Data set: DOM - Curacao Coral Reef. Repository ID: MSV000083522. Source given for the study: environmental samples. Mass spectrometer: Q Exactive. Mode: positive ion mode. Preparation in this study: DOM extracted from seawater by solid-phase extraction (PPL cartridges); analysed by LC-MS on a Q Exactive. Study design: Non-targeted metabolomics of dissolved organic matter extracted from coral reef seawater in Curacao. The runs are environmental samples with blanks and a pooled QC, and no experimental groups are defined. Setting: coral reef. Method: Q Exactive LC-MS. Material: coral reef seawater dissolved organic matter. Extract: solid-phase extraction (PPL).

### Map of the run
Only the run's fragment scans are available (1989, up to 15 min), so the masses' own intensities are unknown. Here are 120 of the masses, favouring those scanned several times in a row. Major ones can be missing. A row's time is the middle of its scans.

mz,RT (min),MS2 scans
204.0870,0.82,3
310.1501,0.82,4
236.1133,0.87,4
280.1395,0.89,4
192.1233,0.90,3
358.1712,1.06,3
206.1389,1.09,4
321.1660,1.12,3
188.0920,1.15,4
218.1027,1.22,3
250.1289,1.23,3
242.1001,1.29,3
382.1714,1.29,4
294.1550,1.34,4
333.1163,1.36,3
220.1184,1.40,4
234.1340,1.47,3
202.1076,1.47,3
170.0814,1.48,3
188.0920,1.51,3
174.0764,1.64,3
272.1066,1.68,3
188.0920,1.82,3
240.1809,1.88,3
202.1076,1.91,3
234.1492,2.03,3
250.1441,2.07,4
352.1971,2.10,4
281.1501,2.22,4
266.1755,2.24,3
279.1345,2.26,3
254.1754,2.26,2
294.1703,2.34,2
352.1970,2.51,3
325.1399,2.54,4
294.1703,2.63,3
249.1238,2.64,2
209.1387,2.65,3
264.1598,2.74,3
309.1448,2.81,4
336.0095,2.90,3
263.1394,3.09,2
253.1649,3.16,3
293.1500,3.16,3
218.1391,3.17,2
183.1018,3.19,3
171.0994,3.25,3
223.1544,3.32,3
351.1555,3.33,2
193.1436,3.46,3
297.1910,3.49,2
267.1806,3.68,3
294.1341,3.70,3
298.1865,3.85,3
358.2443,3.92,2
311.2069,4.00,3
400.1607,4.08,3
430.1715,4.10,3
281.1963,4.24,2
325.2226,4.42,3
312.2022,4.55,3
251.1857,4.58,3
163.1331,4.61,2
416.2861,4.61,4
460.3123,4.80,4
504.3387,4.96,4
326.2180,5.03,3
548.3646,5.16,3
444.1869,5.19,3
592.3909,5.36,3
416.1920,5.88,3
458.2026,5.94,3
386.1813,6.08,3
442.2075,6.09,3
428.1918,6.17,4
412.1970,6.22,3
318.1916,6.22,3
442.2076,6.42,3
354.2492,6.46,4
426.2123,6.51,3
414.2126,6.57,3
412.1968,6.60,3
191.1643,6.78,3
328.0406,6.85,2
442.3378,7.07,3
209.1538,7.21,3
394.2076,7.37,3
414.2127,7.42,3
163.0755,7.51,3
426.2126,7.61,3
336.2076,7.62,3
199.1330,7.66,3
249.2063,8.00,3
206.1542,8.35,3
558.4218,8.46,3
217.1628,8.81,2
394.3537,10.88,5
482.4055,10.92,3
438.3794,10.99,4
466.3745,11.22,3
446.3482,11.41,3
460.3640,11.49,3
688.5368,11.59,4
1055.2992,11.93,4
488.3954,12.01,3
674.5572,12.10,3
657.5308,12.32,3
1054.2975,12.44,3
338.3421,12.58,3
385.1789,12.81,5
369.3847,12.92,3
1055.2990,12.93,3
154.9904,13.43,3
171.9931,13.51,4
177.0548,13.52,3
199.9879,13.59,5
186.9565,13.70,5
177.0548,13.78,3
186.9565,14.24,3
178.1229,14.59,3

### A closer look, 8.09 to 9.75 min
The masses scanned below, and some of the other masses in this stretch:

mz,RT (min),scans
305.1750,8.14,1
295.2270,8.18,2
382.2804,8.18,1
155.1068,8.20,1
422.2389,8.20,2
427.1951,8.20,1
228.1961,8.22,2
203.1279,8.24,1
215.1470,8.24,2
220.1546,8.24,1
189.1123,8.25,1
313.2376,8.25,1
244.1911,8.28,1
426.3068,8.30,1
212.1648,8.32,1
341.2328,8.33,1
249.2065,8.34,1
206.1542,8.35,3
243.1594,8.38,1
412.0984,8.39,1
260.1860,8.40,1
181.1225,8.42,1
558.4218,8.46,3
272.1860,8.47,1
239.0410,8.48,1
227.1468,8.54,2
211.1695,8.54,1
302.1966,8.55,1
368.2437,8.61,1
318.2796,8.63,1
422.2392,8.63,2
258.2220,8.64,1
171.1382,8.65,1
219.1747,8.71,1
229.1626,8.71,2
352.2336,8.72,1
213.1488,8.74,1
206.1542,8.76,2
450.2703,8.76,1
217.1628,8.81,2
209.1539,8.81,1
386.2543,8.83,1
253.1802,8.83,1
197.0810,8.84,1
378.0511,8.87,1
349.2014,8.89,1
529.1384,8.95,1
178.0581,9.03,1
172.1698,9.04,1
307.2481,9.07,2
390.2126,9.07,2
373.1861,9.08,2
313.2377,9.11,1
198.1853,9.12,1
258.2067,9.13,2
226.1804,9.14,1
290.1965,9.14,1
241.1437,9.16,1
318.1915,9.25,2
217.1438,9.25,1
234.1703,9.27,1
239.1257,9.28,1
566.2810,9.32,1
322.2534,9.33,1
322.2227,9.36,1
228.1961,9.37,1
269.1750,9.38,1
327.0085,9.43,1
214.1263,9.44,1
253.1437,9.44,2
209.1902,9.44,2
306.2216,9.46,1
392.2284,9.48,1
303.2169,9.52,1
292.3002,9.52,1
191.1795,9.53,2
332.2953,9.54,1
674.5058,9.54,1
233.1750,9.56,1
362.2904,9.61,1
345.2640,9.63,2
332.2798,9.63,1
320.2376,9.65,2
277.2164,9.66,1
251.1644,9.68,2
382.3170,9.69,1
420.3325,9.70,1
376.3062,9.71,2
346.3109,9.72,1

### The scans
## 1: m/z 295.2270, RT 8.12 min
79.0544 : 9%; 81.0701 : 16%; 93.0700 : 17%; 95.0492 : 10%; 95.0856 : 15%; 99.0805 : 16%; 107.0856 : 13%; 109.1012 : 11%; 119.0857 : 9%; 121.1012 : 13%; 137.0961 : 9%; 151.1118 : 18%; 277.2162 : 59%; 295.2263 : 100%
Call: The ion is C18H31O3+. Confidence 1.00.
Annotated peaks:
  79.0544 = C6H7+
  81.0701 = C6H9+
  93.0700 = C7H9+
  95.0492 = C6H7O+
  95.0856 = C7H11+
  99.0805 = C6H11O+ loss of C12H20O2
  107.0856 = C8H11+ loss of C10H20O3
  109.1012 = C8H13+ loss of C10H18O3
  119.0857 = C9H11+ loss of C9H20O3
  121.1012 = C9H13+ loss of C9H18O3
  137.0961 = C9H13O+ loss of C9H18O2
  151.1118 = C10H15O+ loss of C8H16O2
  277.2162 = C18H29O2+ loss of H2O
  295.2263 = C18H31O3+ (precursor)

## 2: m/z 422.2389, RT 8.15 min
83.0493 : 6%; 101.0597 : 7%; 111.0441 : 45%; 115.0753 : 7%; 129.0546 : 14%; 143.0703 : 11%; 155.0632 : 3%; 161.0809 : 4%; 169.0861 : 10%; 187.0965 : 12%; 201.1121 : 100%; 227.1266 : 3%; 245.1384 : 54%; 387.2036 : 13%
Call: Ion C19H36NO9+, likely [M+NH4]+ of C19H32O9; structure open. Confidence 0.98.
Annotated peaks:
  83.0493 = C5H7O+
  101.0597 = C5H9O2+
  111.0441 = C6H7O2+
  115.0753 = C6H11O2+
  129.0546 = C6H9O3+
  143.0703 = C7H11O3+
  161.0809 = C7H13O4+
  169.0861 = C9H13O3+
  187.0965 = C9H15O4+
  201.1121 = C10H17O4+
  245.1384 = C12H21O5+ loss of C7H15NO4

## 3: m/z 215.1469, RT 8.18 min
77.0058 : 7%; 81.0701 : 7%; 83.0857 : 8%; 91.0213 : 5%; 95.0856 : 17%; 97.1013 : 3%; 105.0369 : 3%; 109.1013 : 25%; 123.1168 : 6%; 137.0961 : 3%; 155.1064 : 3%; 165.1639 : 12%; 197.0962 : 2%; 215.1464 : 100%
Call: Ion C12H23OS+, likely [M+H]+ of C12H22OS; structure open. Confidence 0.90.
Annotated peaks:
  77.0058 = C2H5OS+ loss of C10H18
  81.0701 = C6H9+ loss of C6H14OS
  83.0857 = C6H11+ loss of C6H12OS
  91.0213 = C3H7OS+ loss of C9H16
  95.0856 = C7H11+ loss of C5H12OS
  97.1013 = C7H13+ loss of C5H10OS
  105.0369 = C4H9OS+ loss of C8H14
  109.1013 = C8H13+ loss of C4H10OS
  123.1168 = C9H15+ loss of C3H8OS
  137.0961 = C9H13O+
  165.1639 = C12H21+ loss of H2OS
  215.1464 = C12H23OS+ (precursor)

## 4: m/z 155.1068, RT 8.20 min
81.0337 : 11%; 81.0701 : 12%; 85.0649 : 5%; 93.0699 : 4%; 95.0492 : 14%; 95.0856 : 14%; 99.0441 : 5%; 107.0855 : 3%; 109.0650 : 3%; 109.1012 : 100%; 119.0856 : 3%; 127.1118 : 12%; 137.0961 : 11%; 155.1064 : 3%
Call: The ion is C9H15O2+. Confidence 1.00.
Annotated peaks:
  81.0337 = C5H5O+ loss of C4H10O
  81.0701 = C6H9+ loss of C3H6O2
  85.0649 = C5H9O+ loss of C4H6O
  93.0699 = C7H9+ loss of C2H6O2
  95.0492 = C6H7O+ loss of C3H8O
  95.0856 = C7H11+ loss of C2H4O2
  99.0441 = C5H7O2+ loss of C4H8
  109.1012 = C8H13+ loss of CH2O2
  127.1118 = C8H15O+ loss of CO
  137.0961 = C9H13O+ loss of H2O
  155.1064 = C9H15O2+ (precursor)

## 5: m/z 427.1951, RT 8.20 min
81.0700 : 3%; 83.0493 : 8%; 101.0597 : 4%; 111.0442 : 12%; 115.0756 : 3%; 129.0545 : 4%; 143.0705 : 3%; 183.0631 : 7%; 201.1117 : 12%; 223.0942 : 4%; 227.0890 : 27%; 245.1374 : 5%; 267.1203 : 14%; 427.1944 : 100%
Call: Comes out with scan 2, and together they fit one molecule, C19H32O9, as [M+NH4]+ there and [M+Na]+ here. The ion is then C19H32NaO9+.
Annotated peaks:
  81.0700 = C6H9+
  83.0493 = C5H7O+
  101.0597 = C5H9O2+
  111.0442 = C6H7O2+
  115.0756 = C6H11O2+
  129.0545 = C6H9O3+
  143.0705 = C7H11O3+
  183.0631 = C7H12NaO4+
  201.1117 = C10H17O4+
  223.0942 = C10H16NaO4+
  227.0890 = C9H16NaO5+
  267.1203 = C12H20NaO5+ loss of C7H12O4
  427.1944 = C19H32NaO9+ (precursor)

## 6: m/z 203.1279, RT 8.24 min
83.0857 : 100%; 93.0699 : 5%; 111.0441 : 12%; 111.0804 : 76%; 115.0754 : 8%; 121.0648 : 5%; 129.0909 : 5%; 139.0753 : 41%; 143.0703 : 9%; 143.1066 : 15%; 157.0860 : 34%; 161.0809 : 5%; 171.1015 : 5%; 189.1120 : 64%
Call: Ion C10H19O4+, likely [M+H]+ of C10H18O4; structure open. Confidence 0.98. Class: Fatty Acyls.
Annotated peaks:
  83.0857 = C6H11+ loss of C4H8O4
  93.0699 = C7H9+
  111.0441 = C6H7O2+
  111.0804 = C7H11O+ loss of C3H8O3
  115.0754 = C6H11O2+ loss of C4H8O2
  121.0648 = C8H9O+
  129.0909 = C7H13O2+ loss of C3H6O2
  139.0753 = C8H11O2+
  143.0703 = C7H11O3+ loss of C3H8O
  143.1066 = C8H15O2+ loss of C2H4O2
  157.0860 = C8H13O3+ loss of C2H6O
  161.0809 = C7H13O4+ loss of C3H6
  171.1015 = C9H15O3+ loss of CH4O
  189.1120 = C9H17O4+ loss of CH2
Ranked candidates for C10H18O4 [M+H]+:
  8-ethoxy-8-oxooctanoic acid, CCOC(=O)CCCCCCC(=O)O: 18%
  Dimethyl suberate, COC(=O)CCCCCCC(=O)OC: 13%
  Sebacic acid, O=C(O)CCCCCCCCC(=O)O: 9%
  COC(=O)CCCCCCCC(=O)O: 8%
  other: 52%

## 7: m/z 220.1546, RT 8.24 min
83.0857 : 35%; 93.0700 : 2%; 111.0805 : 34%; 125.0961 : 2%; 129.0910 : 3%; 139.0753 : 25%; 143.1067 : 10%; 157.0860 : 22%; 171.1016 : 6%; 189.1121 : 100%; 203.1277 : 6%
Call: Appears at about the same time as scan 6, and the two masses fit one molecule, C10H18O4, as [M+H]+ there and [M+NH4]+ here. That would make the ion C10H22NO4+.
Annotated peaks:
  83.0857 = C6H11+ loss of C4H11NO4
  111.0805 = C7H11O+
  139.0753 = C8H11O2+
  143.1067 = C8H15O2+ loss of C2H7NO2
  157.0860 = C8H13O3+
  171.1016 = C9H15O3+
  189.1121 = C9H17O4+ loss of CH5N
  203.1277 = C10H19O4+ loss of NH3
Ranked candidates for C10H18O4 [M+NH4]+:
  Dimethyl suberate, COC(=O)CCCCCCC(=O)OC: 43%
  COC(=O)CCCCCCCC(=O)O: 4%
  Sebacic acid, O=C(O)CCCCCCCCC(=O)O: 3%
  other: 50%

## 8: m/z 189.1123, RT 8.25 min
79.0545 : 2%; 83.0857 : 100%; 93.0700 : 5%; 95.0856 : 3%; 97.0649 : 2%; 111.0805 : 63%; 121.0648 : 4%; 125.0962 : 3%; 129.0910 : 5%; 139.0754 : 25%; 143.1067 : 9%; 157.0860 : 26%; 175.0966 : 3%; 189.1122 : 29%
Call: The ion is C9H17O4+. Confidence 1.00.
Annotated peaks:
  83.0857 = C6H11+ loss of C3H6O4
  93.0700 = C7H9+
  111.0805 = C7H11O+ loss of C2H6O3
  121.0648 = C8H9O+
  129.0910 = C7H13O2+ loss of C2H4O2
  139.0754 = C8H11O2+
  143.1067 = C8H15O2+ loss of CH2O2
  157.0860 = C8H13O3+ loss of CH4O
  189.1122 = C9H17O4+ (precursor)

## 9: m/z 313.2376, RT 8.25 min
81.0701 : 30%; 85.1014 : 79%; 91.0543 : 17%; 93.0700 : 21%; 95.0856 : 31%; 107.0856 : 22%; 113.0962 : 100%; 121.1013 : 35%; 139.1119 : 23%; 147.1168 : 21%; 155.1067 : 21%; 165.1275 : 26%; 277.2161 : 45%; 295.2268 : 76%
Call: The ion is C18H33O4+. Confidence 0.99.
Annotated peaks:
  81.0701 = C6H9+
  85.1014 = C6H13+
  91.0543 = C7H7+
  93.0700 = C7H9+
  95.0856 = C7H11+
  107.0856 = C8H11+
  113.0962 = C7H13O+
  121.1013 = C9H13+ loss of C9H20O4
  139.1119 = C9H15O+ loss of C9H18O3
  147.1168 = C11H15+
  155.1067 = C9H15O2+ loss of C9H18O2
  165.1275 = C11H17O+ loss of C7H16O3
  277.2161 = C18H29O2+ loss of 2 H2O
  295.2268 = C18H31O3+ loss of H2O

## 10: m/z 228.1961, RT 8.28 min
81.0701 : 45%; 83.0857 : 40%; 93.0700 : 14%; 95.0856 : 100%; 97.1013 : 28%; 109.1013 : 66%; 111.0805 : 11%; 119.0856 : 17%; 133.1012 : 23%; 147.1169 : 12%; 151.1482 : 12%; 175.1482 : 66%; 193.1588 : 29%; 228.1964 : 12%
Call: The ion is C13H26NO2+. Confidence 1.00.
Annotated peaks:
  81.0701 = C6H9+ loss of C7H17NO2
  83.0857 = C6H11+ loss of C7H15NO2
  93.0700 = C7H9+
  95.0856 = C7H11+ loss of C6H15NO2
  97.1013 = C7H13+ loss of C6H13NO2
  109.1013 = C8H13+ loss of C5H13NO2
  111.0805 = C7H11O+ loss of C6H15NO
  119.0856 = C9H11+
  133.1012 = C10H13+
  147.1169 = C11H15+
  151.1482 = C11H19+ loss of C2H7NO2
  175.1482 = C13H19+ loss of 2 H2O + NH3
  193.1588 = C13H21O+ loss of H2O + NH3
  228.1964 = C13H26NO2+ (precursor)

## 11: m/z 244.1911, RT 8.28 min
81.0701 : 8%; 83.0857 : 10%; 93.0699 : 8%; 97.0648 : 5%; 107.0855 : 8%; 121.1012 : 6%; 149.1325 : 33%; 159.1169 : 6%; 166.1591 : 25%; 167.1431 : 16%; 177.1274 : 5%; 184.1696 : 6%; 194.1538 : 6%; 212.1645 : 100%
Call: Ion C13H26NO3+, likely [M+H]+ of C13H25NO3; structure open. Confidence 1.00.
Annotated peaks:
  81.0701 = C6H9+ loss of C7H17NO3
  83.0857 = C6H11+ loss of C7H15NO3
  93.0699 = C7H9+
  97.0648 = C6H9O+ loss of C7H17NO2
  107.0855 = C8H11+
  121.1012 = C9H13+
  149.1325 = C11H17+
  159.1169 = C12H15+
  166.1591 = C11H20N+ loss of C2H6O3
  167.1431 = C11H19O+ loss of C2H7NO2
  177.1274 = C12H17O+
  184.1696 = C11H22NO+ loss of C2H4O2
  194.1538 = C12H20NO+
  212.1645 = C12H22NO2+ loss of CH4O

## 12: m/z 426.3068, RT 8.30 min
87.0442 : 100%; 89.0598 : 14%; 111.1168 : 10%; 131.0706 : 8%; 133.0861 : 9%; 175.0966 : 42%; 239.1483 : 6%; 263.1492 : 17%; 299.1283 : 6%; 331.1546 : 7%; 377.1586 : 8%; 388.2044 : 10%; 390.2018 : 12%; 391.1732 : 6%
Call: Ion C20H44NO8+, likely [M+NH4]+ of C20H40O8; structure open. Confidence 0.93.
Annotated peaks:
  87.0442 = C4H7O2+
  89.0598 = C4H9O2+
  111.1168 = C8H15+
  131.0706 = C6H11O3+
  133.0861 = C6H13O3+
  175.0966 = C8H15O4+
  239.1483 = C10H23O6+ loss of C10H21NO2

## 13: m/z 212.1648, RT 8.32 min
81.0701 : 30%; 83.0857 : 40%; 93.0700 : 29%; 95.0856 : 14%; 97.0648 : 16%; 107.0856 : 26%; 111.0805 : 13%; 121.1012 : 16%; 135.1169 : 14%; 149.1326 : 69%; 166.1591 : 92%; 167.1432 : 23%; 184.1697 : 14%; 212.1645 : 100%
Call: The ion is C12H22NO2+. Confidence 1.00.
Annotated peaks:
  81.0701 = C6H9+ loss of C6H13NO2
  83.0857 = C6H11+ loss of C6H11NO2
  93.0700 = C7H9+ loss of C5H13NO2
  95.0856 = C7H11+ loss of C5H11NO2
  97.0648 = C6H9O+ loss of C6H13NO
  107.0856 = C8H11+ loss of C4H11NO2
  111.0805 = C7H11O+ loss of C5H11NO
  121.1012 = C9H13+ loss of C3H9NO2
  135.1169 = C10H15+ loss of C2H7NO2
  149.1326 = C11H17+ loss of CH5NO2
  166.1591 = C11H20N+ loss of CH2O2
  167.1432 = C11H19O+ loss of CH3NO
  184.1697 = C11H22NO+ loss of CO
  212.1645 = C12H22NO2+ (precursor)

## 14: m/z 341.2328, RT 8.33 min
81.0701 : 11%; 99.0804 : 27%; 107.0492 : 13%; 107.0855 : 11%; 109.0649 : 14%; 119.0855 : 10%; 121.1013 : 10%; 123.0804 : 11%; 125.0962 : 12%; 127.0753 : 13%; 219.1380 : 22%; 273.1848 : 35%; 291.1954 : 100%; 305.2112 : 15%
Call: Ion C19H33O5+, likely [M+H]+ of C19H32O5; structure open. Confidence 0.96.
Annotated peaks:
  81.0701 = C6H9+
  99.0804 = C6H11O+
  107.0492 = C7H7O+
  107.0855 = C8H11+
  109.0649 = C7H9O+
  119.0855 = C9H11+
  121.1013 = C9H13+
  123.0804 = C8H11O+
  125.0962 = C8H13O+
  127.0753 = C7H11O2+
  273.1848 = C18H25O2+
  291.1954 = C18H27O3+
  305.2112 = C19H29O3+ loss of 2 H2O

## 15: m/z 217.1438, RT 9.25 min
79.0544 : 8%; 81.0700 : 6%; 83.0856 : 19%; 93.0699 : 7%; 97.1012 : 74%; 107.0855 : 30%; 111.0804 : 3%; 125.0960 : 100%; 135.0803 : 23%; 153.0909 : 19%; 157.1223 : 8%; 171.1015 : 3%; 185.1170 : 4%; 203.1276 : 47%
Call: Likely Dimethyl azelate, COC(=O)CCCCCCCC(=O)OC (C11H20O4, [M+H]+). Confidence 0.71. Class: Fatty Acyls.
Annotated peaks:
  79.0544 = C6H7+
  81.0700 = C6H9+ loss of C5H12O4
  83.0856 = C6H11+ loss of C5H10O4
  93.0699 = C7H9+
  97.1012 = C7H13+ loss of C4H8O4
  107.0855 = C8H11+
  125.0960 = C8H13O+ loss of C3H8O3
  135.0803 = C9H11O+
  153.0909 = C9H13O2+
  157.1223 = C9H17O2+ loss of C2H4O2
  203.1276 = C10H19O4+ loss of CH2
Ranked candidates for C11H20O4 [M+H]+:
  Dimethyl azelate, COC(=O)CCCCCCCC(=O)OC: 71%
  10-Methoxy-10-oxodecanoic acid, COC(=O)CCCCCCCCC(=O)O: 4%
  other: 25%

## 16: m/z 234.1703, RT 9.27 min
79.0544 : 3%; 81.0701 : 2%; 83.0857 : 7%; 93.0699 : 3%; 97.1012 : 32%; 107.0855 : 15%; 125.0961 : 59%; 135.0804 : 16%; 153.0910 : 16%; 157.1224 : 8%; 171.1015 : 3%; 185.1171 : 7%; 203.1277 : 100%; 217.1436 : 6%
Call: Appears at about the same time as scan 15, and together they fit one molecule, C11H20O4, as [M+H]+ there and [M+NH4]+ here. [M+NH4]+ of C11H20O4; best candidate, uncertain: Dimethyl azelate, COC(=O)CCCCCCCC(=O)OC. Confidence 0.52.
Annotated peaks:
  83.0857 = C6H11+ loss of C5H13NO4
  97.1012 = C7H13+ loss of C4H11NO4
  107.0855 = C8H11+
  125.0961 = C8H13O+
  135.0804 = C9H11O+
  153.0910 = C9H13O2+
  157.1224 = C9H17O2+ loss of C2H7NO2
  185.1171 = C10H17O3+
  203.1277 = C10H19O4+ loss of CH5N
  217.1436 = C11H21O4+ loss of NH3
Ranked candidates for C11H20O4 [M+NH4]+:
  Dimethyl azelate, COC(=O)CCCCCCCC(=O)OC: 52%
  10-Methoxy-10-oxodecanoic acid, COC(=O)CCCCCCCCC(=O)O: 6%
  other: 42%

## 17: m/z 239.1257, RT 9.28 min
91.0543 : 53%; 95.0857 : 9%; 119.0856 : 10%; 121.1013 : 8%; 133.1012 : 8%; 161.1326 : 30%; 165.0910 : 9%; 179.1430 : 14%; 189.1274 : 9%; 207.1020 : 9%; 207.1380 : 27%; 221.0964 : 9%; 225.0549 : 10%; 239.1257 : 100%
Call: Elutes with scan 15, and the two masses fit one molecule, C11H20O4, as [M+H]+ there and [M+Na]+ here. That would make the ion C11H20NaO4+.
Annotated peaks:
  91.0543 = C7H7+
  95.0857 = C7H11+ loss of C4H9NaO4
  119.0856 = C9H11+
  121.1013 = C9H13+
  133.1012 = C10H13+
  165.0910 = C10H13O2+
  239.1257 = C11H20NaO4+ (precursor)

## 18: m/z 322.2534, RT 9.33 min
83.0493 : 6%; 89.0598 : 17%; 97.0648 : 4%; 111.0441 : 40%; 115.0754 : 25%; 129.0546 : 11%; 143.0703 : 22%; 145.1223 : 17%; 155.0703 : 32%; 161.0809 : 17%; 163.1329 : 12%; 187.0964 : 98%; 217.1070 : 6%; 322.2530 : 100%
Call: Small ions: 145.1223 C8H17O2+, 115.0754 C6H11O2+, 111.0441 C6H7O2+, 89.0598 C4H9O2+, 83.0493 C5H7O+. Formula: undetermined. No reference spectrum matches.

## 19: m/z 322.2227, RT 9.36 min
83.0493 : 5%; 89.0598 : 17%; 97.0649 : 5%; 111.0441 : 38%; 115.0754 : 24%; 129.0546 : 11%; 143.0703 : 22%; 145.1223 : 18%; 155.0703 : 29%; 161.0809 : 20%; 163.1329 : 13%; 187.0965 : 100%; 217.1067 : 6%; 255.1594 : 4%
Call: The ion is C15H32NO6+. Confidence 1.00.
Annotated peaks:
  83.0493 = C5H7O+
  89.0598 = C4H9O2+
  97.0649 = C6H9O+
  111.0441 = C6H7O2+
  115.0754 = C6H11O2+
  129.0546 = C6H9O3+
  143.0703 = C7H11O3+
  145.1223 = C8H17O2+ loss of C7H15NO4
  155.0703 = C8H11O3+
  161.0809 = C7H13O4+ loss of C8H19NO2
  163.1329 = C8H19O3+ loss of C7H13NO3

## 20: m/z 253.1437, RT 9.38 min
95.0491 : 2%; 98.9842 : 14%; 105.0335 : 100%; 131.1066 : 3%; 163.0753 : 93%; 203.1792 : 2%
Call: Ion C14H21O4+, likely [M+H]+ of C14H20O4; structure open. Confidence 0.99.
Annotated peaks:
  105.0335 = C7H5O+ loss of C7H16O3
  163.0753 = C10H11O2+ loss of C4H10O2

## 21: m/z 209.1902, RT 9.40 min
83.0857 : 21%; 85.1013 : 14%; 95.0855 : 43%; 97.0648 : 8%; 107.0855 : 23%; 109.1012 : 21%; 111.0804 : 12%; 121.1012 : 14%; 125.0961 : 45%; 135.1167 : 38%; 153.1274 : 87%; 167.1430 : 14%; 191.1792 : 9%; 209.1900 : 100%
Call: The ion is C14H25O+. Confidence 1.00.
Annotated peaks:
  83.0857 = C6H11+ loss of C8H14O
  85.1013 = C6H13+ loss of C8H12O
  95.0855 = C7H11+ loss of C7H14O
  97.0648 = C6H9O+ loss of C8H16
  107.0855 = C8H11+ loss of C6H14O
  109.1012 = C8H13+ loss of C6H12O
  111.0804 = C7H11O+ loss of C7H14
  121.1012 = C9H13+ loss of C5H12O
  125.0961 = C8H13O+ loss of C6H12
  135.1167 = C10H15+ loss of C4H10O
  153.1274 = C10H17O+ loss of C4H8
  167.1430 = C11H19O+ loss of C3H6
  191.1792 = C14H23+ loss of H2O
  209.1900 = C14H25O+ (precursor)

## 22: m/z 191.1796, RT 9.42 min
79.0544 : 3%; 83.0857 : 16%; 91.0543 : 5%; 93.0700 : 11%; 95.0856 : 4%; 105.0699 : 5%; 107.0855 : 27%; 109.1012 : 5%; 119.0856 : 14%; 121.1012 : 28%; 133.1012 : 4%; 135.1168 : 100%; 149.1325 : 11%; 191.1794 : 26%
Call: The ion is C14H23+. Confidence 1.00.
Annotated peaks:
  83.0857 = C6H11+ loss of C8H12
  91.0543 = C7H7+ loss of C7H16
  93.0700 = C7H9+ loss of C7H14
  95.0856 = C7H11+ loss of C7H12
  105.0699 = C8H9+ loss of C6H14
  107.0855 = C8H11+ loss of C6H12
  109.1012 = C8H13+ loss of C6H10
  119.0856 = C9H11+ loss of C5H12
  121.1012 = C9H13+ loss of C5H10
  133.1012 = C10H13+ loss of C4H10
  135.1168 = C10H15+ loss of C4H8
  149.1325 = C11H17+ loss of C3H6
  191.1794 = C14H23+ (precursor)

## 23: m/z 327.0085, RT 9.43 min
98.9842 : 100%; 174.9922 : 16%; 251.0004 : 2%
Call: Tentative composition C9H19Cl3O4P+. Confidence 0.80.
Ranked candidates for C9H18Cl3O4P [M+H]+:
  Tris(2-chloropropyl) phosphate, CC(Cl)COP(=O)(OCC(C)Cl)OCC(C)Cl: 38%
  Tris(1-chloro-2-propyl)phosphate, CC(CCl)OP(=O)(OC(C)CCl)OC(C)CCl: 17%
  bis(1-chloropropan-2-yl) 2-chloropropyl phosphate, CC(Cl)COP(=O)(OC(C)CCl)OC(C)CCl: 6%
  1-chloropropan-2-yl bis(2-chloropropyl) phosphate, CC(Cl)COP(=O)(OCC(C)Cl)OC(C)CCl: 4%
  Tris(3-chloropropyl) phosphate, O=P(OCCCCl)(OCCCCl)OCCCCl: 4%
  other: 31%

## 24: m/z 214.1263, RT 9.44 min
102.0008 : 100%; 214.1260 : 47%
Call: Likely Octhilinone, CCCCCCCCn1sccc1=O (C11H19NOS, [M+H]+). A better scan would help confirm this. Confidence 0.88.
Annotated peaks:
  102.0008 = C3H4NOS+ loss of C8H16
  214.1260 = C11H20NOS+ (precursor)
Ranked candidates for C11H19NOS [M+H]+:
  Octhilinone, CCCCCCCCn1sccc1=O: 88%
  other: 12%

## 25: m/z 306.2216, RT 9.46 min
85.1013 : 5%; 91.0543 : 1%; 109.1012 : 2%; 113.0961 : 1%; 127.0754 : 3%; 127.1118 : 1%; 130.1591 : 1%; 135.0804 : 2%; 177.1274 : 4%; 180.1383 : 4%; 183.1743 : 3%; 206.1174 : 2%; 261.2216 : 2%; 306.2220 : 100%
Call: Small ions: 130.1591 C8H20N+, 127.1118 C8H15O+, 113.0961 C7H13O+, 109.1012 C8H13+, 91.0543 C7H7+, 85.1013 C6H13+. Formula: undetermined. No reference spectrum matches.

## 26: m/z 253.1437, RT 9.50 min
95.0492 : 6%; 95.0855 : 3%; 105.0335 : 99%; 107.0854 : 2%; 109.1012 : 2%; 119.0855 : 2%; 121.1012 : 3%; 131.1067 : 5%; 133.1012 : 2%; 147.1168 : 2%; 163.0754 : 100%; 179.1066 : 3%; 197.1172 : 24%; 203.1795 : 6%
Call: Ion C14H21O4+, likely [M+H]+ of C14H20O4; structure open. Confidence 0.99.
Annotated peaks:
  95.0492 = C6H7O+ loss of C8H14O3
  105.0335 = C7H5O+ loss of C7H16O3
  131.1067 = C7H15O2+ loss of C7H6O2
  163.0754 = C10H11O2+ loss of C4H10O2
  197.1172 = C11H17O3+ loss of C3H4O
Ranked candidates for C14H20O4 [M+H]+:
  1-(1-methoxypropan-2-yloxy)propan-2-yl benzoate, COCC(C)OCC(C)OC(=O)c1ccccc1: 9%
  3-(3-methoxypropoxy)propyl benzoate, COCCCOCCCOC(=O)c1ccccc1: 7%
  2-(2-methoxypropoxy)propyl benzoate, COC(C)COC(C)COC(=O)c1ccccc1: 5%
  other: 79%

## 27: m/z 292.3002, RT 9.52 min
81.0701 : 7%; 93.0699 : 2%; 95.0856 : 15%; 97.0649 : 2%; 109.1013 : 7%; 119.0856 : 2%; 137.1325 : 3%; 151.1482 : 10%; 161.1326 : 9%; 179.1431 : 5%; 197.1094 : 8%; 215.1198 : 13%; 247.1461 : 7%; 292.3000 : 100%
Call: Tentative composition C20H38N+. Confidence 0.82.
Annotated peaks:
  81.0701 = C6H9+
  93.0699 = C7H9+ loss of C13H29N
  95.0856 = C7H11+ loss of C13H27N
  109.1013 = C8H13+ loss of C12H25N
  119.0856 = C9H11+
  137.1325 = C10H17+ loss of C10H21N
  151.1482 = C11H19+ loss of C9H19N
  292.3000 = C20H38N+ (precursor)

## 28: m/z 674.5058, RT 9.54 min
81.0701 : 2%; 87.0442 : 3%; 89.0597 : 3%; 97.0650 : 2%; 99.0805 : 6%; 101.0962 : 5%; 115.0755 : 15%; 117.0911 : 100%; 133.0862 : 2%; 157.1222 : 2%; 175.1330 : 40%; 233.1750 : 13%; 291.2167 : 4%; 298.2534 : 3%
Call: Likely PPG (11), CC(O)COC(C)COC(C)COC(C)COC(C)COC(C)COC(C)COC(C)COC(C)COC(C)COC(C)CO (C33H68O12, [M+NH4]+). Confidence 0.71.
Annotated peaks:
  99.0805 = C6H11O+
  101.0962 = C6H13O+
  115.0755 = C6H11O2+
  117.0911 = C6H13O2+
  175.1330 = C9H19O3+
  233.1750 = C12H25O4+
  291.2167 = C15H31O5+
Ranked candidates for C33H68O12 [M+NH4]+:
  PPG (11), CC(O)COC(C)COC(C)COC(C)COC(C)COC(C)COC(C)COC(C)COC(C)COC(C)COC(C)CO: 71%
  other: 29%

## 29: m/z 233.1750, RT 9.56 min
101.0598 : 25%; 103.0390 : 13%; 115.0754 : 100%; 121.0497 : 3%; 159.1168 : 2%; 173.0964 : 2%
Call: Ion C12H25O4+, likely [M+H]+ of C12H24O4; structure open. Confidence 0.84.
Annotated peaks:
  101.0598 = C5H9O2+ loss of C7H16O2
  103.0390 = C4H7O3+ loss of C8H18O
  115.0754 = C6H11O2+ loss of C6H14O2

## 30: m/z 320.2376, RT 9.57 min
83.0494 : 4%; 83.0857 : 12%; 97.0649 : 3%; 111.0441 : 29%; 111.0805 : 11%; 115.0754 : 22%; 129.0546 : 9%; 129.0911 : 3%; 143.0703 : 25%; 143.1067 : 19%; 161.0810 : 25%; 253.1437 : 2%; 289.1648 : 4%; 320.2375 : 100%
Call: Small ions: 143.1067 C8H15O2+, 129.0911 C7H13O2+, 115.0754 C6H11O2+, 111.0805 C7H11O+, 111.0441 C6H7O2+, 97.0649 C6H9O+, 83.0857 C6H11+, 83.0494 C5H7O+. Formula: undetermined. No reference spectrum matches.

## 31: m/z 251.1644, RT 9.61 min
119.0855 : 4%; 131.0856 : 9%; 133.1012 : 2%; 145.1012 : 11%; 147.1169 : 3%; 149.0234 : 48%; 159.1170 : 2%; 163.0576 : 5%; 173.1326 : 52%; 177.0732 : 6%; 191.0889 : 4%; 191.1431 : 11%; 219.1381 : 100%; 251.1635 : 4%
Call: Ion C15H23O3+, likely [M+H]+ of C15H22O3; structure open. Confidence 0.93.
Annotated peaks:
  131.0856 = C10H11+ loss of C5H12O3
  145.1012 = C11H13+ loss of C4H10O3
  173.1326 = C13H17+ loss of C2H6O3
  191.1431 = C13H19O+ loss of C2H4O2
  219.1381 = C14H19O2+ loss of CH4O
  251.1635 = C15H23O3+ (precursor)
Ranked candidates for C15H22O3 [M+H]+:
  C=C1C2CCC(C)(C)C1CCC(=O)C2C(=O)OC: 6%
  3-(2-adamantyl)-2-(methoxymethyl)prop-2-enoic acid, COCC(=CC1C2CC3CC(C2)CC1C3)C(=O)O: 4%
  other: 90%

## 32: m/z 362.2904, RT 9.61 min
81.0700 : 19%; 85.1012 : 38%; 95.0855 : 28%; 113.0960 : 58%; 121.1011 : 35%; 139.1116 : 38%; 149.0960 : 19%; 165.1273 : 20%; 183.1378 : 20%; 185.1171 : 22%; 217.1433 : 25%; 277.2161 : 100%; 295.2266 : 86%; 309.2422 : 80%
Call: Tentatively the lipid FA 18:1;O3 methyl ester (C19H36O5, [M+NH4]+). Confidence 0.56.
Annotated peaks:
  81.0700 = C6H9+
  85.1012 = C6H13+
  95.0855 = C7H11+
  113.0960 = C7H13O+
  121.1011 = C9H13+
  139.1116 = C9H15O+
  149.0960 = C10H13O+
  165.1273 = C11H17O+
  183.1378 = C11H19O2+
  185.1171 = C10H17O3+
  217.1433 = C11H21O4+ loss of C8H19NO
  277.2161 = C18H29O2+
  295.2266 = C18H31O3+
  309.2422 = C19H33O3+ loss of 2 H2O + NH3

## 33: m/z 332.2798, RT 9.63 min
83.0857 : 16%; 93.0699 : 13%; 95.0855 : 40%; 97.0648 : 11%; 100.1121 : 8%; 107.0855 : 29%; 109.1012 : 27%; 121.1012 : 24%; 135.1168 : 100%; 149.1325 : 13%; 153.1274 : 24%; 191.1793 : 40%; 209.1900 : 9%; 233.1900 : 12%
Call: Ion C18H38NO4+, likely [M+NH4]+ of C18H34O4; structure open. Confidence 0.89.
Annotated peaks:
  83.0857 = C6H11+
  93.0699 = C7H9+
  95.0855 = C7H11+
  97.0648 = C6H9O+
  107.0855 = C8H11+
  109.1012 = C8H13+
  121.1012 = C9H13+
  135.1168 = C10H15+
  149.1325 = C11H17+
  153.1274 = C10H17O+
  233.1900 = C16H25O+
Ranked candidates for C18H34O4 [M+NH4]+:
  CC(C)CC(C)(C#CC(C)(CC(C)C)OCCO)OCCO: 29%
  other: 71%

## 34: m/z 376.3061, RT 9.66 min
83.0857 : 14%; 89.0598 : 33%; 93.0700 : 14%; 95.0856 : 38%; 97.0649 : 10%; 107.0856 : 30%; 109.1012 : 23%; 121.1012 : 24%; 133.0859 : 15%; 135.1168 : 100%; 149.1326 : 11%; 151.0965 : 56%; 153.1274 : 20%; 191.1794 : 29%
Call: Ion C20H42NO5+, likely [M+NH4]+ of C20H38O5; structure open. Confidence 0.89.
Annotated peaks:
  83.0857 = C6H11+
  93.0700 = C7H9+
  95.0856 = C7H11+
  97.0649 = C6H9O+
  107.0856 = C8H11+
  109.1012 = C8H13+
  121.1012 = C9H13+
  135.1168 = C10H15+
  149.1326 = C11H17+
  151.0965 = C6H15O4+
  153.1274 = C10H17O+
  191.1794 = C14H23+

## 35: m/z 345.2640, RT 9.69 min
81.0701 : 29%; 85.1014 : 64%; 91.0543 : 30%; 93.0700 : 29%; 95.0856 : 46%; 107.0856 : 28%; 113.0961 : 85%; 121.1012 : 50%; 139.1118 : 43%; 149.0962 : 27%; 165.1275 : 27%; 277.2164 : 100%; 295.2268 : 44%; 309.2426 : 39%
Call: Elutes with scan 32, and the two masses fit one molecule, C19H36O5, as [M+NH4]+ there and [M+H]+ here. Tentatively the lipid FA 18:1;O3 methyl ester (C19H36O5, [M+H]+). Confidence 0.54.
Annotated peaks:
  81.0701 = C6H9+
  85.1014 = C6H13+
  91.0543 = C7H7+
  93.0700 = C7H9+
  95.0856 = C7H11+
  107.0856 = C8H11+
  113.0961 = C7H13O+
  121.1012 = C9H13+
  139.1118 = C9H15O+
  149.0962 = C10H13O+
  165.1275 = C11H17O+
  277.2164 = C18H29O2+
  295.2268 = C18H31O3+
  309.2426 = C19H33O3+ loss of 2 H2O

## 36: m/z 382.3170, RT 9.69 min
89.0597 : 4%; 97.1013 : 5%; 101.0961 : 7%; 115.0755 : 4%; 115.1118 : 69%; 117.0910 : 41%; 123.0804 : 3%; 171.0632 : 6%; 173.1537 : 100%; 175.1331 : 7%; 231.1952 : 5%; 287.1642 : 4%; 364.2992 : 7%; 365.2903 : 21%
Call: Losses from the precursor: NH3 to 365.2903. Small ions: 173.1537 C10H21O2+, 117.0910 C6H13O2+, 115.1118 C7H15O+, 101.0961 C6H13O+. Formula: undetermined. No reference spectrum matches.

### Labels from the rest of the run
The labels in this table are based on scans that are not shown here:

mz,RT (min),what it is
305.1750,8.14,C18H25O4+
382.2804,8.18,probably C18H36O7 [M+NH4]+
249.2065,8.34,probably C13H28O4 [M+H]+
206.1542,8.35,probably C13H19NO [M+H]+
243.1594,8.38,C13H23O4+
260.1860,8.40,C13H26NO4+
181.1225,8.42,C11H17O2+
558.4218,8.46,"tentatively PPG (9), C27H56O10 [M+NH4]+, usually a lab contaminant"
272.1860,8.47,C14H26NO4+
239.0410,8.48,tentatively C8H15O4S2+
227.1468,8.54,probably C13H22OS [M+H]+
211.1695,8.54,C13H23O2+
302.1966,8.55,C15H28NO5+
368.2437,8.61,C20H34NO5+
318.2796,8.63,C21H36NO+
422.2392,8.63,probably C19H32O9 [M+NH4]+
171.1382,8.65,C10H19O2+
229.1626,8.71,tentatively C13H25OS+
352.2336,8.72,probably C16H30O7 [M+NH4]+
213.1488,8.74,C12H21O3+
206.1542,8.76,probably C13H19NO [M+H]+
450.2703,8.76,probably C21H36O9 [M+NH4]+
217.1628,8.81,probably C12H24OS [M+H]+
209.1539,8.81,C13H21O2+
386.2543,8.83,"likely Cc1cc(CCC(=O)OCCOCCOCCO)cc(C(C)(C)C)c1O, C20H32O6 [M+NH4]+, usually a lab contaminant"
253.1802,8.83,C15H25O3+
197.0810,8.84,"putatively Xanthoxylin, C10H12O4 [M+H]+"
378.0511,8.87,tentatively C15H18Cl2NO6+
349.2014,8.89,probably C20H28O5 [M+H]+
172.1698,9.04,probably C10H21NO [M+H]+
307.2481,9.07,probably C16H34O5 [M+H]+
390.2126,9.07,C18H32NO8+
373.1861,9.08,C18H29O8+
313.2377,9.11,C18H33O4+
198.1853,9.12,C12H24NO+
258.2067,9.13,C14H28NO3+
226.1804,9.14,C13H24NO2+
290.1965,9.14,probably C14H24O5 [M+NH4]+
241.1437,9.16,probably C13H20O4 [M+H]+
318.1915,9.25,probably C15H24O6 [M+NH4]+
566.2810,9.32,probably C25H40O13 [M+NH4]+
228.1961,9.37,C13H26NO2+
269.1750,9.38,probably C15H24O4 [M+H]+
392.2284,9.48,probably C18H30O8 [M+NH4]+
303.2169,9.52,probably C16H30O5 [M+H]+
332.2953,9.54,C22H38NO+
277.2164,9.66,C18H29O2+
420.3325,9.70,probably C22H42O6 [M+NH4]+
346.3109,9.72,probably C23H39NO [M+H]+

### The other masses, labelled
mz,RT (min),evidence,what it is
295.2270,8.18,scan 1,C18H31O3+
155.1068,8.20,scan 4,C9H15O2+
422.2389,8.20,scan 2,probably C19H32O9 [M+NH4]+
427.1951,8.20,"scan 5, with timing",probably [M+Na]+ of the molecule that gives 422.2389 (C19H32O9)
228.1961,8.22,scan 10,C13H26NO2+
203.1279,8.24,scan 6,probably C10H18O4 [M+H]+
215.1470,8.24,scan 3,probably C12H22OS [M+H]+
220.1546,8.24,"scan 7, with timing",probably [M+NH4]+ of the molecule that gives 203.1279 (C10H18O4)
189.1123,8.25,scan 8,C9H17O4+
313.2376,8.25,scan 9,C18H33O4+
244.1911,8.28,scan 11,probably C13H25NO3 [M+H]+
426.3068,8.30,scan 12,probably C20H40O8 [M+NH4]+
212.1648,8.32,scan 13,C12H22NO2+
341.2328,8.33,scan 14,probably C19H32O5 [M+H]+
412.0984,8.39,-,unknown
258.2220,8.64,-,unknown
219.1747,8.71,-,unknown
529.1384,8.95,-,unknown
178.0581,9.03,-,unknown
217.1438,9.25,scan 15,"likely Dimethyl azelate, C11H20O4 [M+H]+"
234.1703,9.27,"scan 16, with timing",probably [M+NH4]+ of the molecule that gives 217.1438 (likely Dimethyl azelate)
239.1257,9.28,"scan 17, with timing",probably [M+Na]+ of the molecule that gives 217.1438 (likely Dimethyl azelate)
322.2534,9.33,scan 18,unknown
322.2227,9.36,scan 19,C15H32NO6+
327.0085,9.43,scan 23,tentatively C9H19Cl3O4P+
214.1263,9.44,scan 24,"likely Octhilinone, C11H19NOS [M+H]+, usually a lab contaminant"
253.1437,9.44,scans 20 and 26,probably C14H20O4 [M+H]+
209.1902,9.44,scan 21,C14H25O+
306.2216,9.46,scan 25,unknown
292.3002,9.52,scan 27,tentatively C20H38N+
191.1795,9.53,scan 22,C14H23+
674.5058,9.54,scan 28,"likely PPG (11), C33H68O12 [M+NH4]+, usually a lab contaminant"
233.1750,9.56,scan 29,probably C12H24O4 [M+H]+
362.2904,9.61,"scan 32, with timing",probably [M+NH4]+ of the molecule that gives 345.2640 (tentatively FA 18:1;O3 methyl ester)
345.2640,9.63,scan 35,"tentatively FA 18:1;O3 methyl ester, C19H36O5 [M+H]+"
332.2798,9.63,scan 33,probably C18H34O4 [M+NH4]+
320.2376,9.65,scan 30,unknown
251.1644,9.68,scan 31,probably C15H22O3 [M+H]+
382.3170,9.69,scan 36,unknown
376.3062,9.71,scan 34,probably C20H38O5 [M+NH4]+

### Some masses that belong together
- At 8.20 min, 2 masses probably come from one molecule, C19H32O9: 422.2389 [M+NH4]+ and 427.1951 [M+Na]+.
- At 8.24 min, 2 masses probably come from one molecule, C10H18O4: 203.1279 [M+H]+ and 220.1546 [M+NH4]+.
- At 9.25 min, 3 masses probably come from one molecule, likely Dimethyl azelate (C11H20O4): 217.1438 [M+H]+, 239.1257 [M+Na]+ and 234.1703 [M+NH4]+.
- At 9.63 min, 2 masses probably come from one molecule, tentatively FA 18:1;O3 methyl ester (C19H36O5): 345.2640 [M+H]+ and 362.2904 [M+NH4]+.